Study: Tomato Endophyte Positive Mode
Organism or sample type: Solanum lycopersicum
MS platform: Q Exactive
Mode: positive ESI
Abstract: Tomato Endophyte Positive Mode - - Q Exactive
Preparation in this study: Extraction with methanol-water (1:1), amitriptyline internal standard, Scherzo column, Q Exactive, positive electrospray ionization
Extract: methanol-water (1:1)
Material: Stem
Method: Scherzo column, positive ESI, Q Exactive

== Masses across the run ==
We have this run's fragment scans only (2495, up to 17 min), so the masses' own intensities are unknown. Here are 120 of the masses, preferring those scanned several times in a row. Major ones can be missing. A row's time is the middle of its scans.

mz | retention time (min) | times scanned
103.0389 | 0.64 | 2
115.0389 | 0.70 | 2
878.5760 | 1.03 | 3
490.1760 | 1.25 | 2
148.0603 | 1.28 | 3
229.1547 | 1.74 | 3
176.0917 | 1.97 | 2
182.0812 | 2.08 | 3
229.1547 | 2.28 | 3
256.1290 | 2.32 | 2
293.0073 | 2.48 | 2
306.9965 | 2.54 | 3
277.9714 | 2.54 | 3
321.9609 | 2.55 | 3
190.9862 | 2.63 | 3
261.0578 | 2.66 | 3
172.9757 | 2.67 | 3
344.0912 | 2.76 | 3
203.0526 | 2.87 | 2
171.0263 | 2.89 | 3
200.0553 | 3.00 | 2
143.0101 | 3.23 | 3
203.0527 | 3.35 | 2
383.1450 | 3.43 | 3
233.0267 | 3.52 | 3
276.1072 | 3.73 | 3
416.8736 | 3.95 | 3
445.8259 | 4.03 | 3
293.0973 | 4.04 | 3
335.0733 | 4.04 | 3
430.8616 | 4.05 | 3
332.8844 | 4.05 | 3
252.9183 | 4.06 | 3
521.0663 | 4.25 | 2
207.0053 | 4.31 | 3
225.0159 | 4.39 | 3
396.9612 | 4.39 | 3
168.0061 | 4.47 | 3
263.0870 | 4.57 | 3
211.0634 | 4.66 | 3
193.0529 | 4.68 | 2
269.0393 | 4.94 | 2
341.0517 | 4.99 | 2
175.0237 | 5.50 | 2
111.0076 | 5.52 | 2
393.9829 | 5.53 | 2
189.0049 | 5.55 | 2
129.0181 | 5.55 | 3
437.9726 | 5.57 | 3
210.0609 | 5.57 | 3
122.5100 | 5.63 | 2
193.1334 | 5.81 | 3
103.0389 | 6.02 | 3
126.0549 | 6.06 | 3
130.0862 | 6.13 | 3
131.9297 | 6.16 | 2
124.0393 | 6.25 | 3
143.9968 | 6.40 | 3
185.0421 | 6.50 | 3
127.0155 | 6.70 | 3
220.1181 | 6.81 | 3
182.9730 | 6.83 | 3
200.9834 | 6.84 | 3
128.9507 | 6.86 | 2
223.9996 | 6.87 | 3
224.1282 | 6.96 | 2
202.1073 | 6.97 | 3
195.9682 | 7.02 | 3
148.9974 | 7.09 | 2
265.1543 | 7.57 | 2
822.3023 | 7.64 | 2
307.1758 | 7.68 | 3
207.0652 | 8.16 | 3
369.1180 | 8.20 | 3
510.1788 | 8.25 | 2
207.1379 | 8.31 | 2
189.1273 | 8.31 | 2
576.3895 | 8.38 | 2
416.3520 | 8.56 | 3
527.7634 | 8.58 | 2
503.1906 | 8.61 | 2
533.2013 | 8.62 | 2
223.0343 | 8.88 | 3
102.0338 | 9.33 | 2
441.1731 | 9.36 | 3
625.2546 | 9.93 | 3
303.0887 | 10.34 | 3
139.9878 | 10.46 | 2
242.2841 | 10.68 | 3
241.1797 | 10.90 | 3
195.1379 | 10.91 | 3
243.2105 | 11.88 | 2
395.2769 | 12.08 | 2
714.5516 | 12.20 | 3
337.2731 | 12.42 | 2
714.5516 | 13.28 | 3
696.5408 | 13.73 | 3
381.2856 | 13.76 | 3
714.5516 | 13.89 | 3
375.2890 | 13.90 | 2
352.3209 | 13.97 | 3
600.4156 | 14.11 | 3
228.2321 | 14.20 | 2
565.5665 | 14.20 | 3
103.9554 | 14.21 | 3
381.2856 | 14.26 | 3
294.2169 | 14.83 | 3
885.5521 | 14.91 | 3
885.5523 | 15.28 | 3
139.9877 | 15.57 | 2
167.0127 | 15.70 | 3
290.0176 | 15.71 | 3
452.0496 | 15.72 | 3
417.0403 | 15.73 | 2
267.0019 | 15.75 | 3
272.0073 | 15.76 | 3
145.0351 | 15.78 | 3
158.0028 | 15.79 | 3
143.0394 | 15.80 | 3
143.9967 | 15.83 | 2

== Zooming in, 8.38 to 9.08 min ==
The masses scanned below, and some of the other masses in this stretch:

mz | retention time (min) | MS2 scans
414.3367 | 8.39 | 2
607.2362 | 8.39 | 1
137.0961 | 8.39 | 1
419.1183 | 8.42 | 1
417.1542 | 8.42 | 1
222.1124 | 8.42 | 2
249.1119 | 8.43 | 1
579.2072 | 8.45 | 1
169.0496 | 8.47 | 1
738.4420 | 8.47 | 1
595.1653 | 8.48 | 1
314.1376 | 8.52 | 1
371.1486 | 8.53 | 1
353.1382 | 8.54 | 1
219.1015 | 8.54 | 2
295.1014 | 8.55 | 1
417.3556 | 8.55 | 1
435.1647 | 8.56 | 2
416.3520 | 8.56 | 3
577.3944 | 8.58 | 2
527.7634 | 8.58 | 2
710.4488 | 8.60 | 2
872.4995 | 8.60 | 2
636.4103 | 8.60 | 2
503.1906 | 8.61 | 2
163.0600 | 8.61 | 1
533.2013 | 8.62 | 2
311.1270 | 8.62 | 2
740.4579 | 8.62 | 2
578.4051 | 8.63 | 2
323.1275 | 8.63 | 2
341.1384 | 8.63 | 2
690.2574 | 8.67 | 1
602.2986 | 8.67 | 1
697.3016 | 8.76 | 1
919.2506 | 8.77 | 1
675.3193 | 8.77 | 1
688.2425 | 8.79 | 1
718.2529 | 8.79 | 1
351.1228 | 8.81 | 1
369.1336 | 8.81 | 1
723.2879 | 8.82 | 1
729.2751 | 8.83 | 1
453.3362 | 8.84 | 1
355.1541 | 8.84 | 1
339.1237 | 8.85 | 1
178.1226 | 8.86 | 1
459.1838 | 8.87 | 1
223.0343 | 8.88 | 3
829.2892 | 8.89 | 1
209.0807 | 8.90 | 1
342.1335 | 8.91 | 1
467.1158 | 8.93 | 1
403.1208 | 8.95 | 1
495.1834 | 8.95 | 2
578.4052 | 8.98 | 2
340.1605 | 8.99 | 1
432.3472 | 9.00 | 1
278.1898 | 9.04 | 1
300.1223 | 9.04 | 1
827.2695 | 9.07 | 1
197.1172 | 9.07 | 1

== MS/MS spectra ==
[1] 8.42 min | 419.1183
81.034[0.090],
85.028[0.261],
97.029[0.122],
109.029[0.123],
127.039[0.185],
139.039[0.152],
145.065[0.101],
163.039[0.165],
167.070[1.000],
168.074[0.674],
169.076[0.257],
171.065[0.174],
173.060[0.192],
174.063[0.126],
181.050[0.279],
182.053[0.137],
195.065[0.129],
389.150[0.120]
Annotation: Ion formula probably C17H23O12+.
Fragment ions: 81.034 = C5H5O+ | 85.028 = C4H5O2+ | 97.029 = C5H5O2+ | 109.029 = C6H5O2+ | 127.039 = C6H7O3+ | 139.039 = C7H7O3+ | 145.065 = C10H9O+ | 163.039 = C9H7O3+ | 167.070 = C9H11O3+ | 171.065 = C8H11O4+ | 173.060 = C11H9O2+ | 181.050 = C9H9O4+ | 195.065 = C10H11O4+

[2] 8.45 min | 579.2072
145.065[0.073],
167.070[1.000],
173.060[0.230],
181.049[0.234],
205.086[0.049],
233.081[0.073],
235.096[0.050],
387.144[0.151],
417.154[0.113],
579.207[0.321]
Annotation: Ion formula C28H35O13+; adduct and structure open. Likely class: Lignan glycosides.
Fragment ions: 145.065 = C10H9O+ | 167.070 = C9H11O3+ | 173.060 = C11H9O2+ | 181.049 = C9H9O4+ | 205.086 = C12H13O3+ | 233.081 = C13H13O4+ | 235.096 = C13H15O4+ | 387.144 = C21H23O7+ | 417.154 = C22H25O8+ | 579.207 = C28H35O13+ precursor
Candidates for C28H36O14 [M+H-H2O]+, with the chance of each: COc1cc(C2OCC3(OC4OC(CO)C(O)C(O)C4O)C(c4cc(OC)c(O)c(OC)c4)OCC23)cc(OC)c1O 0.15 | not listed 0.85

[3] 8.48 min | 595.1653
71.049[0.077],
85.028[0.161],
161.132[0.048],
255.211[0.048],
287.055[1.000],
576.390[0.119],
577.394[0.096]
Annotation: Formula C27H30O15, ion [M+H]+. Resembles kaempferol-3-O-rutinoside (CC1OC(OCC2OC(Oc3c(-c4ccc(O)cc4)oc4cc(O)cc(O)c4c3=O)C(O)C(O)C2O)C(O)C(O)C1O) but not peak for peak; possibly an isomer. The spectrum does not separate it from Kaempferol-7-O-neohesperidoside (CC1OC(OC2C(Oc3c(-c4ccc(O)cc4)oc4cc(O)cc(O)c4c3=O)OC(CO)C(O)C2O)C(O)C(O)C1O).
Fragment ions: 71.049 = C4H7O+ | 85.028 = C4H5O2+ | 287.055 = C15H11O6+

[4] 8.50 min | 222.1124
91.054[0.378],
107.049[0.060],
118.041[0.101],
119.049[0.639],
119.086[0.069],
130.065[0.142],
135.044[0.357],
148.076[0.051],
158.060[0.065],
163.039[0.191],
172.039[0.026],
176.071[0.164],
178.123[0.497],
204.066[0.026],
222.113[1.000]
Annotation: Ion formula C12H16NO3+; adduct and structure open.
Fragment ions: 91.054 = C7H7+ | 107.049 = C7H7O+ | 118.041 = C8H6O+• | 119.049 = C8H7O+ | 119.086 = C9H11+ | 130.065 = C9H8N+ (loss of C3H8O3) | 135.044 = C8H7O2+ (loss of C4H9NO) | 148.076 = C9H10NO+ (loss of C3H6O2) | 158.060 = C10H8NO+ | 163.039 = C9H7O3+ (loss of C3H9N) | 176.071 = C10H10NO2+ (loss of C2H6O) | 178.123 = C11H16NO+ (loss of CO2) | 222.113 = C12H16NO3+ precursor

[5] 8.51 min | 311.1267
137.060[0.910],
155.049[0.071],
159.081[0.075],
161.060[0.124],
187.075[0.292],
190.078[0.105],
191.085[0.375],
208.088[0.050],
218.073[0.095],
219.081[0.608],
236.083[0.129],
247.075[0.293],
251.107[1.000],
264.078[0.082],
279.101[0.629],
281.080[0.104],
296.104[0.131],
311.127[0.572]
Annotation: Ion formula C19H19O4+; adduct and structure open.
Fragment ions: 137.060 = C8H9O2+ | 155.049 = C11H7O+ | 159.081 = C11H11O+ | 161.060 = C10H9O2+ | 187.075 = C12H11O2+ | 190.078 = C15H10+• | 191.085 = C15H11+ | 219.081 = C16H11O+ (loss of C3H8O3) | 236.083 = C16H12O2+• | 247.075 = C17H11O2+ | 251.107 = C17H15O2+ (loss of C2H4O2) | 279.101 = C18H15O3+ (loss of CH4O) | 281.080 = C17H13O4+ (loss of C2H6) | 296.104 = C18H16O4+• | 311.127 = C19H19O4+ precursor

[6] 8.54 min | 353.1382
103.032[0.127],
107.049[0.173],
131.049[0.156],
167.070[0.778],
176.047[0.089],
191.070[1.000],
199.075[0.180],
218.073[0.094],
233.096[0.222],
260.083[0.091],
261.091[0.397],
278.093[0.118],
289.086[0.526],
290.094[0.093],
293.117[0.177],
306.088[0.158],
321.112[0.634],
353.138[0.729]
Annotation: Ion formula C21H21O5+; adduct and structure open.
Fragment ions: 107.049 = C7H7O+ | 131.049 = C9H7O+ | 167.070 = C9H11O3+ | 191.070 = C11H11O3+ | 199.075 = C13H11O2+ | 233.096 = C17H13O+ | 261.091 = C18H13O2+ (loss of C3H8O3) | 278.093 = C18H14O3+• | 289.086 = C19H13O3+ | 293.117 = C19H17O3+ (loss of C2H4O2) | 306.088 = C19H14O4+• | 321.112 = C20H17O4+ (loss of CH4O) | 353.138 = C21H21O5+ precursor

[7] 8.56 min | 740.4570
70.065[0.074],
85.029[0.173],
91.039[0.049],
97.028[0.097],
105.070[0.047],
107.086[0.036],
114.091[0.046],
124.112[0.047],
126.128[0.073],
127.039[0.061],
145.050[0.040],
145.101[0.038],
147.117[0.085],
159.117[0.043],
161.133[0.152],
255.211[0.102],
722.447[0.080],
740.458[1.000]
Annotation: Likely formula C39H65NO12 ([M+H]+, ion C39H66NO12+). Likely class: Steroids and steroid derivatives.
Fragment ions: 70.065 = C4H8N+ | 85.029 = C4H5O2+ | 91.039 = C3H7O3+ | 97.028 = C5H5O2+ | 105.070 = C8H9+ | 107.086 = C8H11+ | 114.091 = C6H12NO+ | 124.112 = C8H14N+ | 126.128 = C8H16N+ | 127.039 = C6H7O3+ | 145.050 = C6H9O4+ | 145.101 = C11H13+ | 147.117 = C11H15+ | 159.117 = C12H15+ | 161.133 = C12H17+ | 255.211 = C19H27+ | 722.447 = C39H64NO11+ (loss of H2O) | 740.458 = C39H66NO12+ precursor

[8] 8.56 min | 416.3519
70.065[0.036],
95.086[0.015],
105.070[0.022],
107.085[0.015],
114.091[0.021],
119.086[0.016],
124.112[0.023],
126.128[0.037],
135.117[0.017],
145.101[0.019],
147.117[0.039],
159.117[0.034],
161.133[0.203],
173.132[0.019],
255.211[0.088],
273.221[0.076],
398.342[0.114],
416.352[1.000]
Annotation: [M+H]+ of Tomatidine (C27H45NO2); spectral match. CC1CCC2(NC1)OC1CC3C4CCC5CC(O)CCC5(C)C4CCC3(C)C1C2C.
Fragment ions: 70.065 = C4H8N+ | 95.086 = C7H11+ | 105.070 = C8H9+ | 107.085 = C8H11+ | 114.091 = C6H12NO+ | 119.086 = C9H11+ | 124.112 = C8H14N+ | 126.128 = C8H16N+ | 135.117 = C10H15+ | 145.101 = C11H13+ | 147.117 = C11H15+ | 159.117 = C12H15+ | 161.133 = C12H17+ | 173.132 = C13H17+ | 255.211 = C19H27+ | 273.221 = C19H29O+ | 398.342 = C27H44NO+ (loss of H2O) | 416.352 = C27H46NO2+ precursor

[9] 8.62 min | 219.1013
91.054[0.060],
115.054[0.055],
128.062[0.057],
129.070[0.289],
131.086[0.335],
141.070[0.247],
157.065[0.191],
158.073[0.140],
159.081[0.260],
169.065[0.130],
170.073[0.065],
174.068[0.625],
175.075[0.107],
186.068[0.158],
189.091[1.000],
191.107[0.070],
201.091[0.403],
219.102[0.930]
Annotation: Ion formula C13H15O3+; adduct and structure open.
Fragment ions: 91.054 = C7H7+ | 115.054 = C9H7+ | 129.070 = C10H9+ (loss of C3H6O3) | 131.086 = C10H11+ (loss of C3H4O3) | 141.070 = C11H9+ (loss of C2H6O3) | 157.065 = C11H9O+ (loss of C2H6O2) | 158.073 = C11H10O+• | 159.081 = C11H11O+ (loss of C2H4O2) | 169.065 = C12H9O+ | 174.068 = C11H10O2+• | 175.075 = C11H11O2+ (loss of C2H4O) | 186.068 = C12H10O2+• | 189.091 = C12H13O2+ (loss of CH2O) | 191.107 = C12H15O2+ (loss of CO) | 201.091 = C13H13O2+ (loss of H2O) | 219.102 = C13H15O3+ precursor

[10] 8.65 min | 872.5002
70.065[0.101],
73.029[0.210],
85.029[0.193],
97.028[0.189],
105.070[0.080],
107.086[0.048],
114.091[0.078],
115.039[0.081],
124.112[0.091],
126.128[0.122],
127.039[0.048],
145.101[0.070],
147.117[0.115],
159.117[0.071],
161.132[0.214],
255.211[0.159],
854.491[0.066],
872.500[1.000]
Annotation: Likely formula C44H73NO16 ([M+H]+, ion C44H74NO16+). Likely class: Steroids and steroid derivatives.
Fragment ions: 70.065 = C4H8N+ | 73.029 = C3H5O2+ | 85.029 = C4H5O2+ | 97.028 = C5H5O2+ | 105.070 = C8H9+ | 107.086 = C8H11+ | 114.091 = C6H12NO+ | 115.039 = C5H7O3+ | 124.112 = C8H14N+ | 126.128 = C8H16N+ | 127.039 = C6H7O3+ | 145.101 = C11H13+ | 147.117 = C11H15+ | 159.117 = C12H15+ | 161.132 = C12H17+ | 255.211 = C19H27+ | 854.491 = C44H72NO15+ (loss of H2O) | 872.500 = C44H74NO16+ precursor
Candidates for C44H73NO16 [M+H]+, with the chance of each: CC1CCC2(NC1)OC1CC3C4CCC5CC(OC6OC(CO)C(OC7OC(CO)C(O)C(OC8OCC(O)C(O)C8O)C7O)C(O)C6O)CCC5(C)C4CCC3(C)C1C2C 0.09 | CC1CCC2(NC1)OC1CC3C4CCC5CC(OC6OC(CO)C(OC7OC(CO)C(O)C(O)C7OC7OCC(O)C(O)C7O)C(O)C6O)CCC5(C)C4CCC3(C)C1C2C 0.05 | CC1CCC2(NC1)OC1CC3C4CCC5CC(OC6OC(CO)C(O)C(OC7OCC(O)C(O)C7O)C6OC6OC(CO)C(O)C(O)C6O)CCC5(C)C4CCC3(C)C1C2C (in silico) 0.03 | not listed 0.83

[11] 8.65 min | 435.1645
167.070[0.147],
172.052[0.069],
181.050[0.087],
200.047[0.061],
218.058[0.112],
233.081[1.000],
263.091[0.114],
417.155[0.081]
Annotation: Likely formula C22H26O9 ([M+H]+, ion C22H27O9+). Likely class: Furanoid lignans.
Fragment ions: 167.070 = C9H11O3+ | 181.050 = C9H9O4+ | 218.058 = C12H10O4+• | 233.081 = C13H13O4+ | 263.091 = C14H15O5+ | 417.155 = C22H25O8+ (loss of H2O)
Candidates for C22H26O9 [M+H]+, with the chance of each: Ciwujiatone, COc1cc(C(=O)C2COC(c3cc(OC)c(O)c(OC)c3)C2CO)cc(OC)c1O 0.45 | COc1cc(C2OCC3C2COC3(O)c2cc(OC)c(O)c(OC)c2)cc(OC)c1O (in silico) 0.03 | not listed 0.52

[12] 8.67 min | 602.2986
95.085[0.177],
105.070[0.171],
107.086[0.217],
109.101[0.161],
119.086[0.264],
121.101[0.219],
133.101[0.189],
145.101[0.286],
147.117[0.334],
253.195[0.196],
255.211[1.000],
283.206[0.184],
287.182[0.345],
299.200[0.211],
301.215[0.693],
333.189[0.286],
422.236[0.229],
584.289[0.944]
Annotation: Ion formula probably C29H48NO10S+.
Fragment ions: 95.085 = C7H11+ | 105.070 = C8H9+ | 107.086 = C8H11+ | 109.101 = C8H13+ | 119.086 = C9H11+ | 121.101 = C9H13+ | 133.101 = C10H13+ | 145.101 = C11H13+ | 147.117 = C11H15+ | 253.195 = C19H25+ | 255.211 = C19H27+ | 283.206 = C20H27O+ | 287.182 = C19H27S+ | 299.200 = C20H27O2+ | 301.215 = C20H29O2+ | 333.189 = C20H29O2S+ | 422.236 = C23H36NO4S+ | 584.289 = C29H46NO9S+ (loss of H2O)

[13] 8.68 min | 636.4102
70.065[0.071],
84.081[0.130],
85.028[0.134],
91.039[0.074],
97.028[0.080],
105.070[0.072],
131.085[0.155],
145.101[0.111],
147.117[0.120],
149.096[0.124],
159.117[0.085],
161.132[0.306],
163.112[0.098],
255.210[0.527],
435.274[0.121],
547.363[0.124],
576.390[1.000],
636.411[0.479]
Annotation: Ion formula C35H58NO9+; adduct and structure open. Likely class: Steroids and steroid derivatives.
Fragment ions: 70.065 = C4H8N+ | 84.081 = C5H10N+ | 85.028 = C4H5O2+ | 91.039 = C3H7O3+ | 97.028 = C5H5O2+ | 105.070 = C8H9+ | 131.085 = C10H11+ | 145.101 = C11H13+ | 147.117 = C11H15+ | 149.096 = C10H13O+ | 159.117 = C12H15+ | 161.132 = C12H17+ | 163.112 = C11H15O+ | 255.210 = C19H27+ | 435.274 = C25H39O6+ | 547.363 = C32H51O7+ (loss of C3H7NO2) | 576.390 = C33H54NO7+ (loss of C2H4O2) | 636.411 = C35H58NO9+ precursor

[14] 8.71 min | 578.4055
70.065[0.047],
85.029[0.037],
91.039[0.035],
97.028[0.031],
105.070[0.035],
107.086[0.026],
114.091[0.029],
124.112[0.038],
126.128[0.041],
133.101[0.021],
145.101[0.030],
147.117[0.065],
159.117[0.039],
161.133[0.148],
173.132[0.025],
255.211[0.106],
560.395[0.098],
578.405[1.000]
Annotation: Ion formula C33H56NO7+; adduct and structure open. Likely class: Steroids and steroid derivatives.
Fragment ions: 70.065 = C4H8N+ | 85.029 = C4H5O2+ | 91.039 = C3H7O3+ | 97.028 = C5H5O2+ | 105.070 = C8H9+ | 107.086 = C8H11+ | 114.091 = C6H12NO+ | 124.112 = C8H14N+ | 126.128 = C8H16N+ | 133.101 = C10H13+ | 145.101 = C11H13+ | 147.117 = C11H15+ | 159.117 = C12H15+ | 161.133 = C12H17+ | 173.132 = C13H17+ | 255.211 = C19H27+ | 560.395 = C33H54NO6+ (loss of H2O) | 578.405 = C33H56NO7+ precursor

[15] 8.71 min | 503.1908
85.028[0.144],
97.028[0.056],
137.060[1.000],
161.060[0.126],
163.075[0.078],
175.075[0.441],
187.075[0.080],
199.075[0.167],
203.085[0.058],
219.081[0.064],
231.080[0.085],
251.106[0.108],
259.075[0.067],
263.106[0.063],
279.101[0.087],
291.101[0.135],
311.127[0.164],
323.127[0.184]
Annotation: Ion formula C26H31O10+; adduct and structure open.
Fragment ions: 85.028 = C4H5O2+ | 97.028 = C5H5O2+ | 137.060 = C8H9O2+ | 161.060 = C10H9O2+ | 163.075 = C10H11O2+ | 175.075 = C11H11O2+ | 187.075 = C12H11O2+ | 199.075 = C13H11O2+ | 203.085 = C16H11+ | 219.081 = C16H11O+ | 231.080 = C17H11O+ | 251.106 = C17H15O2+ | 259.075 = C18H11O2+ | 263.106 = C18H15O2+ | 279.101 = C18H15O3+ | 291.101 = C19H15O3+ | 311.127 = C19H19O4+ | 323.127 = C20H19O4+

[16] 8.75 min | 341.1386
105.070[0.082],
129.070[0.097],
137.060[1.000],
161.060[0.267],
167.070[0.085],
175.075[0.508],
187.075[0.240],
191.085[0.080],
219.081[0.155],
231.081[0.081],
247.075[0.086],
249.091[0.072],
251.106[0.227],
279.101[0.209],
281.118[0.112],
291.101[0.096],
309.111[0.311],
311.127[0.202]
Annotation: Ion formula C20H21O5+; adduct and structure open.
Fragment ions: 105.070 = C8H9+ | 129.070 = C10H9+ | 137.060 = C8H9O2+ | 161.060 = C10H9O2+ | 167.070 = C9H11O3+ | 175.075 = C11H11O2+ | 187.075 = C12H11O2+ | 191.085 = C15H11+ | 219.081 = C16H11O+ | 231.081 = C17H11O+ | 247.075 = C17H11O2+ | 249.091 = C17H13O2+ (loss of C3H8O3) | 251.106 = C17H15O2+ (loss of C3H6O3) | 279.101 = C18H15O3+ (loss of C2H6O2) | 281.118 = C18H17O3+ (loss of C2H4O2) | 291.101 = C19H15O3+ | 309.111 = C19H17O4+ (loss of CH4O) | 311.127 = C19H19O4+ (loss of CH2O)

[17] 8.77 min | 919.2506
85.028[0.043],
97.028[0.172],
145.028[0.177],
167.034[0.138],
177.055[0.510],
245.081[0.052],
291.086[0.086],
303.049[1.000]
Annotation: Ion formula C42H47O23+; adduct and structure open. Likely class: Flavonoids.
Fragment ions: 85.028 = C4H5O2+ | 97.028 = C5H5O2+ | 145.028 = C9H5O2+ | 167.034 = C8H7O4+ | 177.055 = C10H9O3+ | 245.081 = C14H13O4+ | 291.086 = C15H15O6+ | 303.049 = C15H11O7+

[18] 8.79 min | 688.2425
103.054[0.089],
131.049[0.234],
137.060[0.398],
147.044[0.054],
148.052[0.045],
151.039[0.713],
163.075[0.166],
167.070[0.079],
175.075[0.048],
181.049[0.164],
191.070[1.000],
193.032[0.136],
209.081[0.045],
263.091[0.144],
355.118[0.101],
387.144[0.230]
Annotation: Ion formula probably C34H42NO12S+.
Fragment ions: 103.054 = C8H7+ | 131.049 = C9H7O+ | 137.060 = C8H9O2+ | 147.044 = C9H7O2+ | 151.039 = C8H7O3+ | 163.075 = C10H11O2+ | 167.070 = C9H11O3+ | 175.075 = C11H11O2+ | 181.049 = C9H9O4+ | 191.070 = C11H11O3+ | 193.032 = C10H9O2S+ | 209.081 = C11H13O4+ | 263.091 = C14H15O5+ | 355.118 = C20H19O6+ | 387.144 = C21H23O7+

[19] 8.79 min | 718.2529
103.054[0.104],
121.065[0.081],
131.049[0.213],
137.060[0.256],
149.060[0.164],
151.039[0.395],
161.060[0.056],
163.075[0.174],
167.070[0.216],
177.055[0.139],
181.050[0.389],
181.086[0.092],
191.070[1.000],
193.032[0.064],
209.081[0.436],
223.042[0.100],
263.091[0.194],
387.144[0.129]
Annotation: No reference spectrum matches. Tentative formulas, best first: C29H45NNaO18+, score 0.49; C31H44NO18+, score 0.12. By mass alone: 121.065 C8H9O+, 103.054 C8H7+.

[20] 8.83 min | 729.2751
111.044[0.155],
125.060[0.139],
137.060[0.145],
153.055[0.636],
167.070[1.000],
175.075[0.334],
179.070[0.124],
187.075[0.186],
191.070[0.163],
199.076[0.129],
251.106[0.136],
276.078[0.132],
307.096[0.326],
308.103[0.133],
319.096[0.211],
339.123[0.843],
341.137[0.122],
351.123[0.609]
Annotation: Likely formula C37H44O15 ([M+H]+, ion C37H45O15+).
Fragment ions: 111.044 = C6H7O2+ | 125.060 = C7H9O2+ | 137.060 = C8H9O2+ | 153.055 = C8H9O3+ | 167.070 = C9H11O3+ | 175.075 = C11H11O2+ | 179.070 = C10H11O3+ | 187.075 = C12H11O2+ | 191.070 = C11H11O3+ | 199.076 = C13H11O2+ | 251.106 = C17H15O2+ | 276.078 = C18H12O3+• | 307.096 = C19H15O4+ | 308.103 = C19H16O4+• | 319.096 = C20H15O4+ | 339.123 = C20H19O5+ | 341.137 = C20H21O5+ | 351.123 = C21H19O5+

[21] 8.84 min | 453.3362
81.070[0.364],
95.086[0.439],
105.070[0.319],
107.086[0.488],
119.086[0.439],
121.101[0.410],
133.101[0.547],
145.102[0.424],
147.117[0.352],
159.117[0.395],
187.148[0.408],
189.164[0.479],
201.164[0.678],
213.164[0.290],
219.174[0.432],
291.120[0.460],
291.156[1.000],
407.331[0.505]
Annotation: Ion formula C30H45O3+; adduct and structure open. Likely class: Prenol lipids.
Fragment ions: 81.070 = C6H9+ | 95.086 = C7H11+ | 105.070 = C8H9+ | 107.086 = C8H11+ | 119.086 = C9H11+ | 121.101 = C9H13+ | 133.101 = C10H13+ | 145.102 = C11H13+ | 147.117 = C11H15+ | 159.117 = C12H15+ | 187.148 = C14H19+ | 189.164 = C14H21+ | 201.164 = C15H21+ | 213.164 = C16H21+ | 219.174 = C15H23O+ | 407.331 = C29H43O+ (loss of CH2O2)

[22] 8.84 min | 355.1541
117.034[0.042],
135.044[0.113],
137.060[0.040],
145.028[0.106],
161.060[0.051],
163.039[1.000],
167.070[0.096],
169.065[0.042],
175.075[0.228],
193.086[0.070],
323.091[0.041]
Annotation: Ion formula probably C21H23O5+.
Fragment ions: 117.034 = C8H5O+ | 135.044 = C8H7O2+ | 137.060 = C8H9O2+ | 145.028 = C9H5O2+ | 161.060 = C10H9O2+ | 163.039 = C9H7O3+ | 167.070 = C9H11O3+ | 169.065 = C12H9O+ | 175.075 = C11H11O2+ | 193.086 = C11H13O3+

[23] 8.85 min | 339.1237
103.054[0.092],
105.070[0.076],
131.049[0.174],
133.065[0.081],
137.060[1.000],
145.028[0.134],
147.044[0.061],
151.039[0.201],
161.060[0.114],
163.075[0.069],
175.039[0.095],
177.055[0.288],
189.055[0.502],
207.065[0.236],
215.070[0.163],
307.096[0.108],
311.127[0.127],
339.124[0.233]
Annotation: Ion formula C20H19O5+; adduct and structure open.
Fragment ions: 103.054 = C8H7+ | 105.070 = C8H9+ | 131.049 = C9H7O+ | 133.065 = C9H9O+ | 137.060 = C8H9O2+ | 145.028 = C9H5O2+ | 147.044 = C9H7O2+ | 151.039 = C8H7O3+ | 161.060 = C10H9O2+ | 163.075 = C10H11O2+ | 175.039 = C10H7O3+ | 177.055 = C10H9O3+ | 189.055 = C11H9O3+ | 207.065 = C11H11O4+ | 215.070 = C13H11O3+ | 307.096 = C19H15O4+ (loss of CH4O) | 311.127 = C19H19O4+ (loss of CO) | 339.124 = C20H19O5+ precursor

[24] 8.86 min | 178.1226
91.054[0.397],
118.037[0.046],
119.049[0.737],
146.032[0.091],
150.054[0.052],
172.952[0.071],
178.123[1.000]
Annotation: Ion formula C11H16NO+; adduct and structure open.
Fragment ions: 91.054 = C7H7+ (loss of C4H9NO) | 119.049 = C8H7O+ (loss of C3H9N) | 178.123 = C11H16NO+ precursor

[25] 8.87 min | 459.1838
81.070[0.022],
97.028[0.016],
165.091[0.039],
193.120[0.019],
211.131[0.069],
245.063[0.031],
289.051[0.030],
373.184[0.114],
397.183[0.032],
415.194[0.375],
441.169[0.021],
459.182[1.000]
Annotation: Likely formula C19H32O11 ([M+Na]+, ion C19H32NaO11+).
Fragment ions: 81.070 = C6H9+ | 97.028 = C5H5O2+ | 165.091 = C10H13O2+ | 193.120 = C10H18NaO2+ | 211.131 = C10H20NaO3+ | 245.063 = C8H14NaO7+ | 373.184 = C16H30NaO8+ (loss of C3H2O3) | 397.183 = C18H30NaO8+ (loss of CH2O3) | 415.194 = C18H32NaO9+ (loss of CO2) | 459.182 = C19H32NaO11+ precursor

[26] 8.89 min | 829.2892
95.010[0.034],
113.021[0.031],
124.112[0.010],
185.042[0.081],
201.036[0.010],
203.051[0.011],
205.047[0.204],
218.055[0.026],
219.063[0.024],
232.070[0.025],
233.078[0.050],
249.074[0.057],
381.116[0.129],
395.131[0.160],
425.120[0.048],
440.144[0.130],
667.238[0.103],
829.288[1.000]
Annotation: Likely formula C39H50O18 ([M+Na]+, ion C39H50NaO18+). Likely class: Lignan glycosides.
Fragment ions: 95.010 = C3H4NaO2+ | 113.021 = C3H6NaO3+ | 185.042 = C6H10NaO5+ | 201.036 = C6H10NaO6+ | 205.047 = C9H10NaO4+ | 218.055 = C10H11NaO4+• | 219.063 = C10H12NaO4+ | 232.070 = C11H13NaO4+• | 233.078 = C11H14NaO4+ | 249.074 = C11H14NaO5+ | 381.116 = C16H22NaO9+ | 395.131 = C17H24NaO9+ | 425.120 = C21H22NaO8+ | 440.144 = C22H25NaO8+• | 829.288 = C39H50NaO18+ precursor
Candidates for C39H50O18 [M+Na]+, with the chance of each: COc1cc(C2OCC3C(c4cc(OC)c(OC(CO)C(O)c5cc(OC)c(OC6OC(CO)C(O)C(O)C6O)c(OC)c5)c(OC)c4)OCC23)cc(OC)c1O 0.19 | COc1cc(C2OCC3C(c4cc(OC)c(OC(CO)C(O)c5ccc(OC)c(OC6OC(CO)C(O)C(O)C6O)c5OC)c(OC)c4)OCC23)cc(OC)c1O (in silico) 0.07 | not listed 0.74

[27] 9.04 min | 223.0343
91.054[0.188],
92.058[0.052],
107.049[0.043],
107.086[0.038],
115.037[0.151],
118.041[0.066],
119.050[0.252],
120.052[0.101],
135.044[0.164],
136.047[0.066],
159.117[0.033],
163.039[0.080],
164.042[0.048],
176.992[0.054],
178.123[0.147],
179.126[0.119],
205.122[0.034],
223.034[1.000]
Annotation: Ion formula C5H13NaO6P+; adduct and structure open. This ion alone may not settle the call.

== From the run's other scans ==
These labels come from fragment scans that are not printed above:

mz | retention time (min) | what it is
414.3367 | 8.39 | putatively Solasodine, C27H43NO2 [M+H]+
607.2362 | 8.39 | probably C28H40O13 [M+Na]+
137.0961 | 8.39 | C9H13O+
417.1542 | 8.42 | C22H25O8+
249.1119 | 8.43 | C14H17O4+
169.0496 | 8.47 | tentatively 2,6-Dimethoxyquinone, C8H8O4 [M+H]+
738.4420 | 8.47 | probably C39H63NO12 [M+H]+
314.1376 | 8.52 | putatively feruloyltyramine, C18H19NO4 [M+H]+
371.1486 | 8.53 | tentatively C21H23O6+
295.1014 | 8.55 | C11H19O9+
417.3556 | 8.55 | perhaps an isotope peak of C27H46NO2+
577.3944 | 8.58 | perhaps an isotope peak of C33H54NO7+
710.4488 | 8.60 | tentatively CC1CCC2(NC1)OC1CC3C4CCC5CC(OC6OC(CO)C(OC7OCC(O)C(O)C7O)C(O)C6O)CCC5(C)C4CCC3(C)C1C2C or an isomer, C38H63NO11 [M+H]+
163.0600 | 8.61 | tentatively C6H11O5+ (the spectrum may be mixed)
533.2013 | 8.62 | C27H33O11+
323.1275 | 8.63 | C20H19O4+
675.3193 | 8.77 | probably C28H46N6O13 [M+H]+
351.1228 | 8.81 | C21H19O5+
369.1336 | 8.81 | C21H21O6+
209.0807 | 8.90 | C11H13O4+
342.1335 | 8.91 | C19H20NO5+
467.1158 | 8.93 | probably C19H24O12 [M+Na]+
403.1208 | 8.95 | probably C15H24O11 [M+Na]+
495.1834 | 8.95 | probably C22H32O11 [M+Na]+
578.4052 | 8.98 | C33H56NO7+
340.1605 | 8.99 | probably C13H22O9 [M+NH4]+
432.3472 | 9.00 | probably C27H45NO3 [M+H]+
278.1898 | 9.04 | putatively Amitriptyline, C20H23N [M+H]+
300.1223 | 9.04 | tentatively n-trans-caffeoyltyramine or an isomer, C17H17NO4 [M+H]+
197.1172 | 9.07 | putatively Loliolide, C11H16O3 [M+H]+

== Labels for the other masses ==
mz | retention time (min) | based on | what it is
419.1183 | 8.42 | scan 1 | tentatively C17H23O12+
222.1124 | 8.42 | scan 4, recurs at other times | C12H16NO3+ (perhaps background, or a peak's tail)
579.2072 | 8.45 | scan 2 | C28H35O13+
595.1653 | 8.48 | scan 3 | tentatively kaempferol-3-O-rutinoside or an isomer, C27H30O15 [M+H]+
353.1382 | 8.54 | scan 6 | C21H21O5+
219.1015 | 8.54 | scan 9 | C13H15O3+
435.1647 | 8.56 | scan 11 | probably C22H26O9 [M+H]+
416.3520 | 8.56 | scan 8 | putatively Tomatidine, C27H45NO2 [M+H]+
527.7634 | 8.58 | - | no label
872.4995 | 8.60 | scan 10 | probably C44H73NO16 [M+H]+
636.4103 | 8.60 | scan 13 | C35H58NO9+
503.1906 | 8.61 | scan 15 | C26H31O10+
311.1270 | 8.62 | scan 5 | C19H19O4+
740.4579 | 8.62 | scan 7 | probably C39H65NO12 [M+H]+
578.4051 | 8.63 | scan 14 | C33H56NO7+
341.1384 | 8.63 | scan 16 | C20H21O5+
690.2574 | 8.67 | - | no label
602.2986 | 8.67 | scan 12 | tentatively C29H48NO10S+
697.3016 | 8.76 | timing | probably [M+Na]+ of the molecule that gives 675.3193 (C28H46N6O13)
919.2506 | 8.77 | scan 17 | C42H47O23+
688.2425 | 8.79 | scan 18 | tentatively C34H42NO12S+
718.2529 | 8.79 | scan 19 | no label
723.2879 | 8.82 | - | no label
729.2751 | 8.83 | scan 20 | probably C37H44O15 [M+H]+
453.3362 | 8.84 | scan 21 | C30H45O3+
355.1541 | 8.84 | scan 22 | tentatively C21H23O5+
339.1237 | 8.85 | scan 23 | C20H19O5+
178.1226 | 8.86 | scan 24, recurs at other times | C11H16NO+ (perhaps background, or a peak's tail)
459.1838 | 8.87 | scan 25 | probably C19H32O11 [M+Na]+
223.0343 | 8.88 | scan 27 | probably C5H13NaO6P+
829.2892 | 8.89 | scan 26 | probably C39H50O18 [M+Na]+
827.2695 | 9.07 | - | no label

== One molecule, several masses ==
- At 8.77 min, 2 masses probably come from one molecule, C28H46N6O13: 675.3193 [M+H]+ and 697.3016 [M+Na]+.